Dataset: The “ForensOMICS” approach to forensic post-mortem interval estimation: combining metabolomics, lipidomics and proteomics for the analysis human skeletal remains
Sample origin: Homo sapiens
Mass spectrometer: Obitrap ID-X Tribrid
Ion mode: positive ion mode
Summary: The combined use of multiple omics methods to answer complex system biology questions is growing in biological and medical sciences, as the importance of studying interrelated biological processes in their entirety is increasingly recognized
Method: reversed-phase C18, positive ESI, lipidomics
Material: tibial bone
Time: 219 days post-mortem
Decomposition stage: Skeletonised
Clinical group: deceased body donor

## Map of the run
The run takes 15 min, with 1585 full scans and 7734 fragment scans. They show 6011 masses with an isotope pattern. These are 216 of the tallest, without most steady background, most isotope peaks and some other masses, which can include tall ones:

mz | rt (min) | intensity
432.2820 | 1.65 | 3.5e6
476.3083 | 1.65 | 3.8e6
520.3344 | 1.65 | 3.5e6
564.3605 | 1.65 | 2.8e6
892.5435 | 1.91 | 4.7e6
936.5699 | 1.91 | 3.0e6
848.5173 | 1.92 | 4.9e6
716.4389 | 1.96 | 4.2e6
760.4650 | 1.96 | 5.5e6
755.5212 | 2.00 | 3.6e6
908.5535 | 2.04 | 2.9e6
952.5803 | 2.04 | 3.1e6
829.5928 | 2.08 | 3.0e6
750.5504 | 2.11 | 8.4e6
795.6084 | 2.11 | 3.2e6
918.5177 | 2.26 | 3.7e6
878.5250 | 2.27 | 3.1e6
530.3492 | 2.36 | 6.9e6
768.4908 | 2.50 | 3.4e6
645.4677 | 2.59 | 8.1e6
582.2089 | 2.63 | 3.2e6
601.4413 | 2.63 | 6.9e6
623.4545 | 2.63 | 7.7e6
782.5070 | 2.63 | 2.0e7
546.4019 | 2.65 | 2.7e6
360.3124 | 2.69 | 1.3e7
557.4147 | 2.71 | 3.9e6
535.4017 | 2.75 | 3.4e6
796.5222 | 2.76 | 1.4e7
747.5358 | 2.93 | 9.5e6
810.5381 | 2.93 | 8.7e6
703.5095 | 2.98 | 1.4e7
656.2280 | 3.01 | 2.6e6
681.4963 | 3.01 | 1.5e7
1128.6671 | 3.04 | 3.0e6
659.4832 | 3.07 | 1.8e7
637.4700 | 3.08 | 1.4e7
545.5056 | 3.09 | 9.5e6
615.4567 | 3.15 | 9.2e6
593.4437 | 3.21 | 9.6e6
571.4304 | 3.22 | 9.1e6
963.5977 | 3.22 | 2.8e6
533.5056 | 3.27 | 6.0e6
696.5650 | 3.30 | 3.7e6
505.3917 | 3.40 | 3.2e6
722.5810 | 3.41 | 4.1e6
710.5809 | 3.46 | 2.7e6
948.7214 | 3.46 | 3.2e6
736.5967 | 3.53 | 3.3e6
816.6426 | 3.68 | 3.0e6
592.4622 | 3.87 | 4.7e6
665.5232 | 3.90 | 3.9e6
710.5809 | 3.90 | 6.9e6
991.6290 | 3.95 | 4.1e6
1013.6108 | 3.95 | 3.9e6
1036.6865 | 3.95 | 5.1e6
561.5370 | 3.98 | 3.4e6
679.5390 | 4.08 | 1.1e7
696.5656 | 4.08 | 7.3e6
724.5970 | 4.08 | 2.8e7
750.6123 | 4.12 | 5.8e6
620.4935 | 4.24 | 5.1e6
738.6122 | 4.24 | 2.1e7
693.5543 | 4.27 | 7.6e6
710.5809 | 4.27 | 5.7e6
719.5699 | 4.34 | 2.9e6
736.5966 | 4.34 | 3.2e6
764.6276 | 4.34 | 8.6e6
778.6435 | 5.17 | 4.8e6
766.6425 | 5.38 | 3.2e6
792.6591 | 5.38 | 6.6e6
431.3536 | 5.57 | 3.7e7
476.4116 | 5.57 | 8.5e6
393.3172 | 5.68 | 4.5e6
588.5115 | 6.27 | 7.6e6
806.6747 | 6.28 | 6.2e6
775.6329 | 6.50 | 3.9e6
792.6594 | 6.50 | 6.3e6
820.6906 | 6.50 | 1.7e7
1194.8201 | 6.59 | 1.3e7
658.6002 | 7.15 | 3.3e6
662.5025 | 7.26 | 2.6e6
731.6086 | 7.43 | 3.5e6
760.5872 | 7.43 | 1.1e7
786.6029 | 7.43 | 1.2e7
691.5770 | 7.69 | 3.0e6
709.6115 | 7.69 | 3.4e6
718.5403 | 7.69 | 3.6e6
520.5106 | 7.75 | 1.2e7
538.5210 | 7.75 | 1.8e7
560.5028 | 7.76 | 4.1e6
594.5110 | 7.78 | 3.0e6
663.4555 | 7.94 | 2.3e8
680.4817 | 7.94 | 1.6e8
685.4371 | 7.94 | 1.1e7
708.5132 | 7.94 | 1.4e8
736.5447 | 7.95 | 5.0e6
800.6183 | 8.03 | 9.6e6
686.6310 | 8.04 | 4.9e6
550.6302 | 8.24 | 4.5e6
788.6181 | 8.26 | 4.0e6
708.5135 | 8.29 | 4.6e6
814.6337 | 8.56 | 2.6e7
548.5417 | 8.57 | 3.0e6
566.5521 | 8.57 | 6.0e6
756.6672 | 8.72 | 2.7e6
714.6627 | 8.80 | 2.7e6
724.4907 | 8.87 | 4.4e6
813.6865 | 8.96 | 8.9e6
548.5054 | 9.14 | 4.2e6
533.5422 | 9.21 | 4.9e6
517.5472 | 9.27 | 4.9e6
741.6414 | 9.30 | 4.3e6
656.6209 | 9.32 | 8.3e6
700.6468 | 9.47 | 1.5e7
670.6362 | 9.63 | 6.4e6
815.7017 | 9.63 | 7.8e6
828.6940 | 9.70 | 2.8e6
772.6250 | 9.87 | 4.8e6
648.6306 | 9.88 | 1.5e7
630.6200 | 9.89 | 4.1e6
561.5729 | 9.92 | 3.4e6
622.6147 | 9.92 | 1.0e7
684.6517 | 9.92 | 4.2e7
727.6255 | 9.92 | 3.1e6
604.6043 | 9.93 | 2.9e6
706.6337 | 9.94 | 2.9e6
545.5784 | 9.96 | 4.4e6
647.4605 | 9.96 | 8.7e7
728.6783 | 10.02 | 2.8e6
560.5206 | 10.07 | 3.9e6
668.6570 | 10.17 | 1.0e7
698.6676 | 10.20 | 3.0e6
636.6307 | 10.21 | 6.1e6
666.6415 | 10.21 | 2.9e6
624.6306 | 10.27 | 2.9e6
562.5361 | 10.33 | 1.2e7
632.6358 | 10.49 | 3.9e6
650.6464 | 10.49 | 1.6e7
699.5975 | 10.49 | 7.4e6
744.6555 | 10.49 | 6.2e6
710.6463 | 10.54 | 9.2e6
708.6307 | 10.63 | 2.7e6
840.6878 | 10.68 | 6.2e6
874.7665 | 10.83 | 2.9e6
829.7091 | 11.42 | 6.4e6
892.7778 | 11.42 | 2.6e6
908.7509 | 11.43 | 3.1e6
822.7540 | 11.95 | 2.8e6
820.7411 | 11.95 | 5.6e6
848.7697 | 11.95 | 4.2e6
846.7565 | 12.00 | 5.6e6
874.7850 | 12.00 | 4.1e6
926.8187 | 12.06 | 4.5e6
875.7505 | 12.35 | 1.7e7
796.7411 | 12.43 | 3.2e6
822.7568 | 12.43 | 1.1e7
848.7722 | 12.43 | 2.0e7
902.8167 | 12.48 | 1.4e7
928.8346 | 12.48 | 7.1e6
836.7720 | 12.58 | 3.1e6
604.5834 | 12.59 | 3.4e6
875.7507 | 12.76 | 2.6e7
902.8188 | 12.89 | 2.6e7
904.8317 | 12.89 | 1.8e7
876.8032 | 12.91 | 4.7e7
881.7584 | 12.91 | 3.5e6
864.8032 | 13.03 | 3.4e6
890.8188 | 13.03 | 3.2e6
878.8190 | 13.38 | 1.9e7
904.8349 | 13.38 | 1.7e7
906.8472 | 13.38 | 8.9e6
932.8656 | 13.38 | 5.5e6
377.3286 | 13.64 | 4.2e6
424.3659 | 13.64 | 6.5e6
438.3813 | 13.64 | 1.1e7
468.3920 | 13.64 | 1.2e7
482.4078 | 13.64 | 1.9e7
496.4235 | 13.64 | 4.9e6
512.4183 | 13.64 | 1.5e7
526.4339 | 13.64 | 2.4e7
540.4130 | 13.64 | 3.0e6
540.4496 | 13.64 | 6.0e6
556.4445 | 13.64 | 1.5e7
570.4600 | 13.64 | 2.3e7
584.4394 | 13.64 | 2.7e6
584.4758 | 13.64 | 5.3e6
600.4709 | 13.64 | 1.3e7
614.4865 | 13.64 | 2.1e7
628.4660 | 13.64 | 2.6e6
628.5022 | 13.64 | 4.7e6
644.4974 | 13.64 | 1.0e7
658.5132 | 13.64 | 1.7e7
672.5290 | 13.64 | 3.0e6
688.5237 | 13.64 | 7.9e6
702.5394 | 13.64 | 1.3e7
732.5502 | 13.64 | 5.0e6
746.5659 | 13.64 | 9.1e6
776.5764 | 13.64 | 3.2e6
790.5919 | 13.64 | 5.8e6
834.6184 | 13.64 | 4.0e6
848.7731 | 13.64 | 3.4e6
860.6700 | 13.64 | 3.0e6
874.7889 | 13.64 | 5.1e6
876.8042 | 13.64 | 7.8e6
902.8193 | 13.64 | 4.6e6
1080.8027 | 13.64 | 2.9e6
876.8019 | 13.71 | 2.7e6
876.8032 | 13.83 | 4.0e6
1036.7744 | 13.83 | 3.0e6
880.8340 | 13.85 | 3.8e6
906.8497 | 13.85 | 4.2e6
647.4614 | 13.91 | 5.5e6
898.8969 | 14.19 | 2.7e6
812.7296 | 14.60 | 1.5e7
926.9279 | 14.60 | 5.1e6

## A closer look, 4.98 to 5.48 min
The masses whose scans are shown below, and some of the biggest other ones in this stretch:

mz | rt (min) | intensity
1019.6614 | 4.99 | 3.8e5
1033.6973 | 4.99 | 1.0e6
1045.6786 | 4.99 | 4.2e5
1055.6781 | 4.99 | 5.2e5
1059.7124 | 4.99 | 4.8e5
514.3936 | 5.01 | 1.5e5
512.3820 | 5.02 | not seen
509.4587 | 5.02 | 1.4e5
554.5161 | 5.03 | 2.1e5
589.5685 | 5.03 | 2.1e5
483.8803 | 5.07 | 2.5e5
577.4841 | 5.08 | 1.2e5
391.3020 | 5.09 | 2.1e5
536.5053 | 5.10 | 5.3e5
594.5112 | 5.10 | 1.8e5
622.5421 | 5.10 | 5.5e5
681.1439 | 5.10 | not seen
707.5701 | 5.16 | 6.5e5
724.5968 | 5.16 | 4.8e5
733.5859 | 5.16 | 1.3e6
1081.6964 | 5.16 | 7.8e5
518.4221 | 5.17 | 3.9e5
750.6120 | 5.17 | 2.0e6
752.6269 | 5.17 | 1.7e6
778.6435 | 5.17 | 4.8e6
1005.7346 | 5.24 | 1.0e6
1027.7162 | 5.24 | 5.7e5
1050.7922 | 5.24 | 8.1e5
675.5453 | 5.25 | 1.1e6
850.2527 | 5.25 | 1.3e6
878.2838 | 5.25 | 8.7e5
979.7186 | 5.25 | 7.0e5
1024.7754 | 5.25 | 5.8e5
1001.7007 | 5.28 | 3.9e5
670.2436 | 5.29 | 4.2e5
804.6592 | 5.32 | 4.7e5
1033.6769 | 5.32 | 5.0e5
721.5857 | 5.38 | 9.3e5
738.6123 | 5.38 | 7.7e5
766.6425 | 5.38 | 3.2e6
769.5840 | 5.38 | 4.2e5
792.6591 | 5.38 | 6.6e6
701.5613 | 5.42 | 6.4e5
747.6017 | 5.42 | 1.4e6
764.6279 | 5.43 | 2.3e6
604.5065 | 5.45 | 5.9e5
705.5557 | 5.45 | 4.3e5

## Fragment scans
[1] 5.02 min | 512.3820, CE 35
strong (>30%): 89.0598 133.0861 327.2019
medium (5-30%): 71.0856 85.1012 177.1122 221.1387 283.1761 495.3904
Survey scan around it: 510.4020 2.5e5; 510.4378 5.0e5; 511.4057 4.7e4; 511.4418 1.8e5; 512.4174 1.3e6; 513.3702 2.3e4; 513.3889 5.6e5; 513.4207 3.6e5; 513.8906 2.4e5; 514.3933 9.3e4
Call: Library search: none. Formula: undetermined. By mass alone: 89.0598 C4H9O2+, 85.1012 C6H13+, 71.0856 C5H11+. Often a marker: 89.0598 (polyethylene glycol unit); isomers are possible.

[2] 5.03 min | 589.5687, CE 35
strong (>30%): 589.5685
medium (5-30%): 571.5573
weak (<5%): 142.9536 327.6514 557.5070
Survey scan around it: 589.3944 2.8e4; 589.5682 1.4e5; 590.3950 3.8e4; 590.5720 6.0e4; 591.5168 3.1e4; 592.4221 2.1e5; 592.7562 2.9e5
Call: Ion formula probably C38H73N2O2+.

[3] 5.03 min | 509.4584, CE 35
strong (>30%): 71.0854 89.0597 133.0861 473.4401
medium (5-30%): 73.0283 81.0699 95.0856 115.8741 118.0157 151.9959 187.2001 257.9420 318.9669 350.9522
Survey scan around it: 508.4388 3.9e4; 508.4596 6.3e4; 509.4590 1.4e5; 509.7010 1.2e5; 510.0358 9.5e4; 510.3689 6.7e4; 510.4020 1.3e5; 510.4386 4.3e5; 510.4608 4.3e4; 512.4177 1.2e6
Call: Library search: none. Formula: undetermined. By mass alone: 95.0856 C7H11+, 89.0597 C4H9O2+, 81.0699 C6H9+, 73.0283 C3H5O2+, 71.0854 C5H11+. Often a marker: 89.0597 (polyethylene glycol unit); isomers are possible. The spectrum may be mixed.

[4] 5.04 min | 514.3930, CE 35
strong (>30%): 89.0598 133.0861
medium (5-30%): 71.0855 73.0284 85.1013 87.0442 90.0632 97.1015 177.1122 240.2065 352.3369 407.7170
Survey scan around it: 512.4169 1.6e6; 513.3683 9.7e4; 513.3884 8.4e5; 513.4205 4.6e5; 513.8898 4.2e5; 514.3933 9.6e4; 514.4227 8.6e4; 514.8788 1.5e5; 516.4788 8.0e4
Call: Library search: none. Formula: undetermined. By mass alone: 89.0598 C4H9O2+, 87.0442 C4H7O2+, 85.1013 C6H13+, 73.0284 C3H5O2+, 71.0855 C5H11+. Often a marker: 89.0598 (polyethylene glycol unit); isomers are possible. The spectrum may be mixed.

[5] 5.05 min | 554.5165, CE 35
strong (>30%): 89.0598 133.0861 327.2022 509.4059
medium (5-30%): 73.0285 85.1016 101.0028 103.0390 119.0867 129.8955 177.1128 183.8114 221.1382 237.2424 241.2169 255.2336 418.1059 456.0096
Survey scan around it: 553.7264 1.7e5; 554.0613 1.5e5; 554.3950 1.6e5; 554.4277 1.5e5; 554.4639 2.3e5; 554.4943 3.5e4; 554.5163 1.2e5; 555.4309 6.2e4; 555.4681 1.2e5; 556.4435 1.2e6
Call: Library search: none. Formula: undetermined. By mass alone: 103.0390 C4H7O3+, 89.0598 C4H9O2+, 85.1016 C6H13+, 73.0285 C3H5O2+. Often a marker: 89.0598 (polyethylene glycol unit); isomers are possible. The spectrum may be mixed.

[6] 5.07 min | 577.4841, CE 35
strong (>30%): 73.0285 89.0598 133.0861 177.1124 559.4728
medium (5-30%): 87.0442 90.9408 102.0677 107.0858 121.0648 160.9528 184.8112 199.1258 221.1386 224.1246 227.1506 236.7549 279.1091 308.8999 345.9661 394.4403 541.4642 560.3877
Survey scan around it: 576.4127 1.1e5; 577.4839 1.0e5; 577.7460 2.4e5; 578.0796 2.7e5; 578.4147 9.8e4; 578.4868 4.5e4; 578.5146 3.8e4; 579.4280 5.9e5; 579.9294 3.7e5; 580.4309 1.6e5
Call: Peaks explained: 559.4728 C36H63O4+, 121.0648 C8H9O+, 87.0442 C4H7O2+, 73.0285 C3H5O2+. Ion formula probably C36H65O5+. The spectrum may be mixed.

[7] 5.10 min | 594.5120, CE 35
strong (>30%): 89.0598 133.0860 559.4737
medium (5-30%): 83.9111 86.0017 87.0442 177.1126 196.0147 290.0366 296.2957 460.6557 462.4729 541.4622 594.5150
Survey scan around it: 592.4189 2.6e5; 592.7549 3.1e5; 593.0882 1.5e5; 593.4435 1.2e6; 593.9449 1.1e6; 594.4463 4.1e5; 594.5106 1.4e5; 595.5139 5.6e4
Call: Assigned ions: 559.4737 C36H63O4+, 87.0442 C4H7O2+. Ion C36H68NO5+, likely [M+NH4]+ of C36H64O5; structure open. The spectrum may be mixed.

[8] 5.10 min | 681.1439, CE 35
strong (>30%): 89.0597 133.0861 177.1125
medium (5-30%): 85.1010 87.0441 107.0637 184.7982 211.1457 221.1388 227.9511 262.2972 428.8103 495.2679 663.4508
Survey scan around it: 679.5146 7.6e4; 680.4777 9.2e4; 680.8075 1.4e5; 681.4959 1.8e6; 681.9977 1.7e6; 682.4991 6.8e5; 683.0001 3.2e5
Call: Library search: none. Tentative formulas, best first: C31H30NaO16+, score 0.69; C28H34KO17+, score 0.30. The first would be C31H30O16 as [M+Na]+. Assuming C31H30NaO16+: assigned product ions: 177.1125 C8H17O4+, 89.0597 C4H9O2+, 87.0441 C4H7O2+.

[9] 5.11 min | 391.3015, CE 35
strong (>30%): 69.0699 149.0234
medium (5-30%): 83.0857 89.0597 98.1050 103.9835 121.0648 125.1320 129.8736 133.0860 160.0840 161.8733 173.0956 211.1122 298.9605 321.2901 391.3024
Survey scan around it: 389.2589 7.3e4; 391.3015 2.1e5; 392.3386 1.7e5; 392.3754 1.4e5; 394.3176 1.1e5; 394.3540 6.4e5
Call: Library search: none. Formula: undetermined. By mass alone: 125.1320 C9H17+, 121.0648 C8H9O+, 89.0597 C4H9O2+, 83.0857 C6H11+, 69.0699 C5H9+. Often a marker: 89.0597 (polyethylene glycol unit); isomers are possible.

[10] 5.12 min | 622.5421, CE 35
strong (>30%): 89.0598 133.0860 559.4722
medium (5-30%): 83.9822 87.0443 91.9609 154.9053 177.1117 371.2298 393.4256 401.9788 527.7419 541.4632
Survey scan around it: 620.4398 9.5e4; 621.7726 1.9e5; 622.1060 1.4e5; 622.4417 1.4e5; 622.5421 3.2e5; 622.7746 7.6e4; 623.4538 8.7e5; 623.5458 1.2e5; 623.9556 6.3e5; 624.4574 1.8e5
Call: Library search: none. Formula: undetermined. By mass alone: 89.0598 C4H9O2+, 87.0443 C4H7O2+. Often a marker: 89.0598 (polyethylene glycol unit); isomers are possible. The spectrum may be mixed.

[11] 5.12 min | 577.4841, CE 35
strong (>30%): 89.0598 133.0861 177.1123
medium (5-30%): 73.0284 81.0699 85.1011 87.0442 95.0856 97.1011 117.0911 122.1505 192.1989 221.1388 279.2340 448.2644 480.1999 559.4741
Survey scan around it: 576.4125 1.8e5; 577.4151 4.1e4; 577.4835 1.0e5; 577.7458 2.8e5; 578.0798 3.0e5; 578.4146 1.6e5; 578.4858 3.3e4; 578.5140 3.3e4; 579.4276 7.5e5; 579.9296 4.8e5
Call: Ion formula probably C36H65O5+. Another ion of the same compound would help confirm this. The spectrum may be mixed.

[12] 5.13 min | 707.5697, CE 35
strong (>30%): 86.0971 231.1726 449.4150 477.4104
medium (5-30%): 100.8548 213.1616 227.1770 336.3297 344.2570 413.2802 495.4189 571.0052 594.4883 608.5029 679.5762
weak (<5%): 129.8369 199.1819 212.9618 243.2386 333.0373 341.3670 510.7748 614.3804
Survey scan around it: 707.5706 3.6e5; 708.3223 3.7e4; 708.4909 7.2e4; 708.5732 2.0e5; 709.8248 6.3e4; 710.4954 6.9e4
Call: Ion formula probably C40H75N4O6+. Another ion of the same compound would help confirm this.

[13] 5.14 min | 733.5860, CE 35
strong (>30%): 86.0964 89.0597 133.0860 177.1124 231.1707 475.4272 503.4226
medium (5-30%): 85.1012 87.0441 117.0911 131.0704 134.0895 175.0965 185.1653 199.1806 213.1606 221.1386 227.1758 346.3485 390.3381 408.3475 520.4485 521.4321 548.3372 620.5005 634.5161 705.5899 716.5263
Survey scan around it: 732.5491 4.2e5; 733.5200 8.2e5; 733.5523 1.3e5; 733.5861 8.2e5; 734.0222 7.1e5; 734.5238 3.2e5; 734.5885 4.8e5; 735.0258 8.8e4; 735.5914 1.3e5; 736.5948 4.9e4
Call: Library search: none. Formula: undetermined. By mass alone: 131.0704 C6H11O3+, 117.0911 C6H13O2+, 89.0597 C4H9O2+, 87.0441 C4H7O2+, 86.0964 C5H12N+. Often a marker: 89.0597 (polyethylene glycol unit), 86.0964 (leucine or isoleucine immonium); isomers are possible. The spectrum may be mixed.

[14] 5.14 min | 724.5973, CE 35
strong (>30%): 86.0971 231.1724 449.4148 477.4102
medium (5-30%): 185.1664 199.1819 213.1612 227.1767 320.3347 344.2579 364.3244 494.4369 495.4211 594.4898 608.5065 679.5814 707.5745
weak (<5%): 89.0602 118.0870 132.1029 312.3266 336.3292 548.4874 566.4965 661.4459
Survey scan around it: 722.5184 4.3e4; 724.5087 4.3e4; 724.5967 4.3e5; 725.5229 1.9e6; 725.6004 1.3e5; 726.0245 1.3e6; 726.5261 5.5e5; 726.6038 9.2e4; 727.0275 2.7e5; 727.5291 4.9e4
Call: Fragments: 344.2579 C22H34NO2+, 86.0971 C5H12N+. Ion C40H78N5O6+, likely [M+NH4]+ of C40H74N4O6; structure open.
Chance of each structure for C40H74N4O6 [M+NH4]+: CC(C)CCCCCCCCCCCC1CC(=O)NC(CC(C)C)C(=O)NC(CC(C)C)C(=O)NC(CC(C)C)C(=O)NC(C(C)C)C(=O)O1 (in silico) 0.07; CCCCCCCCCCCCCCC1CC(=O)NC(CC(C)C)C(=O)NC(CC(C)C)C(=O)NC(CC(C)C)C(=O)NC(C(C)C)C(=O)O1 (in silico) 0.03; other 0.90

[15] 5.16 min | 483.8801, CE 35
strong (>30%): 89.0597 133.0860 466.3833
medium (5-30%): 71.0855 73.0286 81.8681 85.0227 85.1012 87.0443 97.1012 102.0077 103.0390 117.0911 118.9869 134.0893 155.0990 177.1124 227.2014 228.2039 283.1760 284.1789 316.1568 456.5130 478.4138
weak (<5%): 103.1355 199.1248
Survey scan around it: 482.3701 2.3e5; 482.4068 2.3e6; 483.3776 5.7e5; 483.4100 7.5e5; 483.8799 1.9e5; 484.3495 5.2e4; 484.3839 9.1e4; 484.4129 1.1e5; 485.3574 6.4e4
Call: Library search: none. Formula: undetermined. By mass alone: 117.0911 C6H13O2+, 89.0597 C4H9O2+, 87.0443 C4H7O2+, 85.1012 C6H13+, 71.0855 C5H11+. Often a marker: 89.0597 (polyethylene glycol unit); isomers are possible. The spectrum may be mixed.

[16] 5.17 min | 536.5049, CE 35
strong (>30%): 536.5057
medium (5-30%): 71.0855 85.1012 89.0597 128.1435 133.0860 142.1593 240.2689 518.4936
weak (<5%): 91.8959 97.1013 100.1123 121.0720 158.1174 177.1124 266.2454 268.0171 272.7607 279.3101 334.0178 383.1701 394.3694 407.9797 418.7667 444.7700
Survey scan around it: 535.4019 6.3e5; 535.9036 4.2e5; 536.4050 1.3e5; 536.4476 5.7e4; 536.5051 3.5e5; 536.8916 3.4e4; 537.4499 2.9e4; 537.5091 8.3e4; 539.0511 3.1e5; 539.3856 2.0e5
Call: Ion formula probably C34H66NO3+. This spectrum alone may not be enough to confirm it. The spectrum may be mixed.

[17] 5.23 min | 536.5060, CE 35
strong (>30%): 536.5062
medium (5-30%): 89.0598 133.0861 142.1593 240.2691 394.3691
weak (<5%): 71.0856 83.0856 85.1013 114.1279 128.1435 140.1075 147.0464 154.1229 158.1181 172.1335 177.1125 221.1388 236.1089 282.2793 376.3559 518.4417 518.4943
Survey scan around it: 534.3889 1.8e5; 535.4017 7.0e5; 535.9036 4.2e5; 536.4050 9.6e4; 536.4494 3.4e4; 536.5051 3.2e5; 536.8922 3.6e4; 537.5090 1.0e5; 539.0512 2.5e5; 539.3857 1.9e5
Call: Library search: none. Formula: undetermined. Mass differences fit H2O to 518.4943. By mass alone: 172.1335 C9H18NO2+, 154.1229 C9H16NO+, 142.1593 C9H20N+, 128.1435 C8H18N+, 89.0598 C4H9O2+. Often a marker: 89.0598 (polyethylene glycol unit); isomers are possible. The spectrum may be mixed.

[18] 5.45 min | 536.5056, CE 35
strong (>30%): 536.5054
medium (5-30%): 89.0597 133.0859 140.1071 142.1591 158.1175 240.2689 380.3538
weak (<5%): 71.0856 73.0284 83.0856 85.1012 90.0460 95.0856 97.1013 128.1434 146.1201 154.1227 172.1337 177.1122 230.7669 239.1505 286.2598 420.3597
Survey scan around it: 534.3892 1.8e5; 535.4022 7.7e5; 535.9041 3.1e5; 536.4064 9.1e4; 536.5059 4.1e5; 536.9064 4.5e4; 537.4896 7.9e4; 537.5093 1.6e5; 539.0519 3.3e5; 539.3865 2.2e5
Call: Assigned ions: 380.3538 C24H46NO2+, 240.2689 C16H34N+, 158.1175 C8H16NO2+, 142.1591 C9H20N+. Ion formula probably C34H66NO3+. The spectrum may be mixed.

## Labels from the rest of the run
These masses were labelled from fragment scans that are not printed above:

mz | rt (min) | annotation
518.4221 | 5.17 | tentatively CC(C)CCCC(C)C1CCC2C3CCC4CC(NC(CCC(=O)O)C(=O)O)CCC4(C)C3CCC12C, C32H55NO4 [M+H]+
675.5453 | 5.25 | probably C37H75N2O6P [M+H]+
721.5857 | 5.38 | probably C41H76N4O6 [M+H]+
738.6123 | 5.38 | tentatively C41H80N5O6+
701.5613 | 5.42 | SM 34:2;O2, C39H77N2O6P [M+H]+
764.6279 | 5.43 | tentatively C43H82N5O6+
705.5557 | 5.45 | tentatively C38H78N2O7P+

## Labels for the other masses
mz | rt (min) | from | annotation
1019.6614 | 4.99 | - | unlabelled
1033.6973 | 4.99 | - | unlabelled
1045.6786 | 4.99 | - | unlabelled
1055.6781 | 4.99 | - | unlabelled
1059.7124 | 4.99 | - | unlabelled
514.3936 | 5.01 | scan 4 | unlabelled
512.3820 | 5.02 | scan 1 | unlabelled
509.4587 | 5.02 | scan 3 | unlabelled
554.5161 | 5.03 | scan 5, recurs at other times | unlabelled (perhaps background, or a peak's tail)
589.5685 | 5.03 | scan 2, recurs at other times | tentatively C38H73N2O2+ (perhaps background, or a peak's tail)
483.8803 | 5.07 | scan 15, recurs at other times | unlabelled (perhaps background, or a peak's tail)
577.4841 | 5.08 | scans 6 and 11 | tentatively C36H65O5+ (the spectrum may be mixed)
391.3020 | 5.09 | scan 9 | unlabelled
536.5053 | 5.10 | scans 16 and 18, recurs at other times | tentatively C34H66NO3+ (the spectrum may be mixed) (perhaps background, or a peak's tail)
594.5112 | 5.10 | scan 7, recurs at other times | probably C36H64O5 [M+NH4]+ (the spectrum may be mixed) (perhaps background, or a peak's tail)
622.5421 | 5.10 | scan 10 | unlabelled
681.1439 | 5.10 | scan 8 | unlabelled
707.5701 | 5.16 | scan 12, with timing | probably [M+H]+ of the molecule that gives 724.5968 (C40H74N4O6)
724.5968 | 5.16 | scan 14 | probably C40H74N4O6 [M+NH4]+
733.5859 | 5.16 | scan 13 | unlabelled
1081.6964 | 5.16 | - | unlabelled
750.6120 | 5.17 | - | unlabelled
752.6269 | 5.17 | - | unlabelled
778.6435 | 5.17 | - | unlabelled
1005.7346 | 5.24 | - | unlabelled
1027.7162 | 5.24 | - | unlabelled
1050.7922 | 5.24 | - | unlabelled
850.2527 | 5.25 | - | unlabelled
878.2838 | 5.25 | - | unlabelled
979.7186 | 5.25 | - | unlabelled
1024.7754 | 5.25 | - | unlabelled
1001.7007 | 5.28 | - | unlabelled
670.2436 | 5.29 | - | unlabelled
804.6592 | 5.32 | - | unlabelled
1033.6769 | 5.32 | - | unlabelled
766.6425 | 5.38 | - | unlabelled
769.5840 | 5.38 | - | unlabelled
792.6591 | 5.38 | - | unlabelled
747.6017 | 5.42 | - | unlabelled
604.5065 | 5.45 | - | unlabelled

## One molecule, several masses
- At 5.16 min, 2 masses probably come from one molecule, C40H74N4O6: 724.5968 [M+NH4]+ and 707.5701 [M+H]+.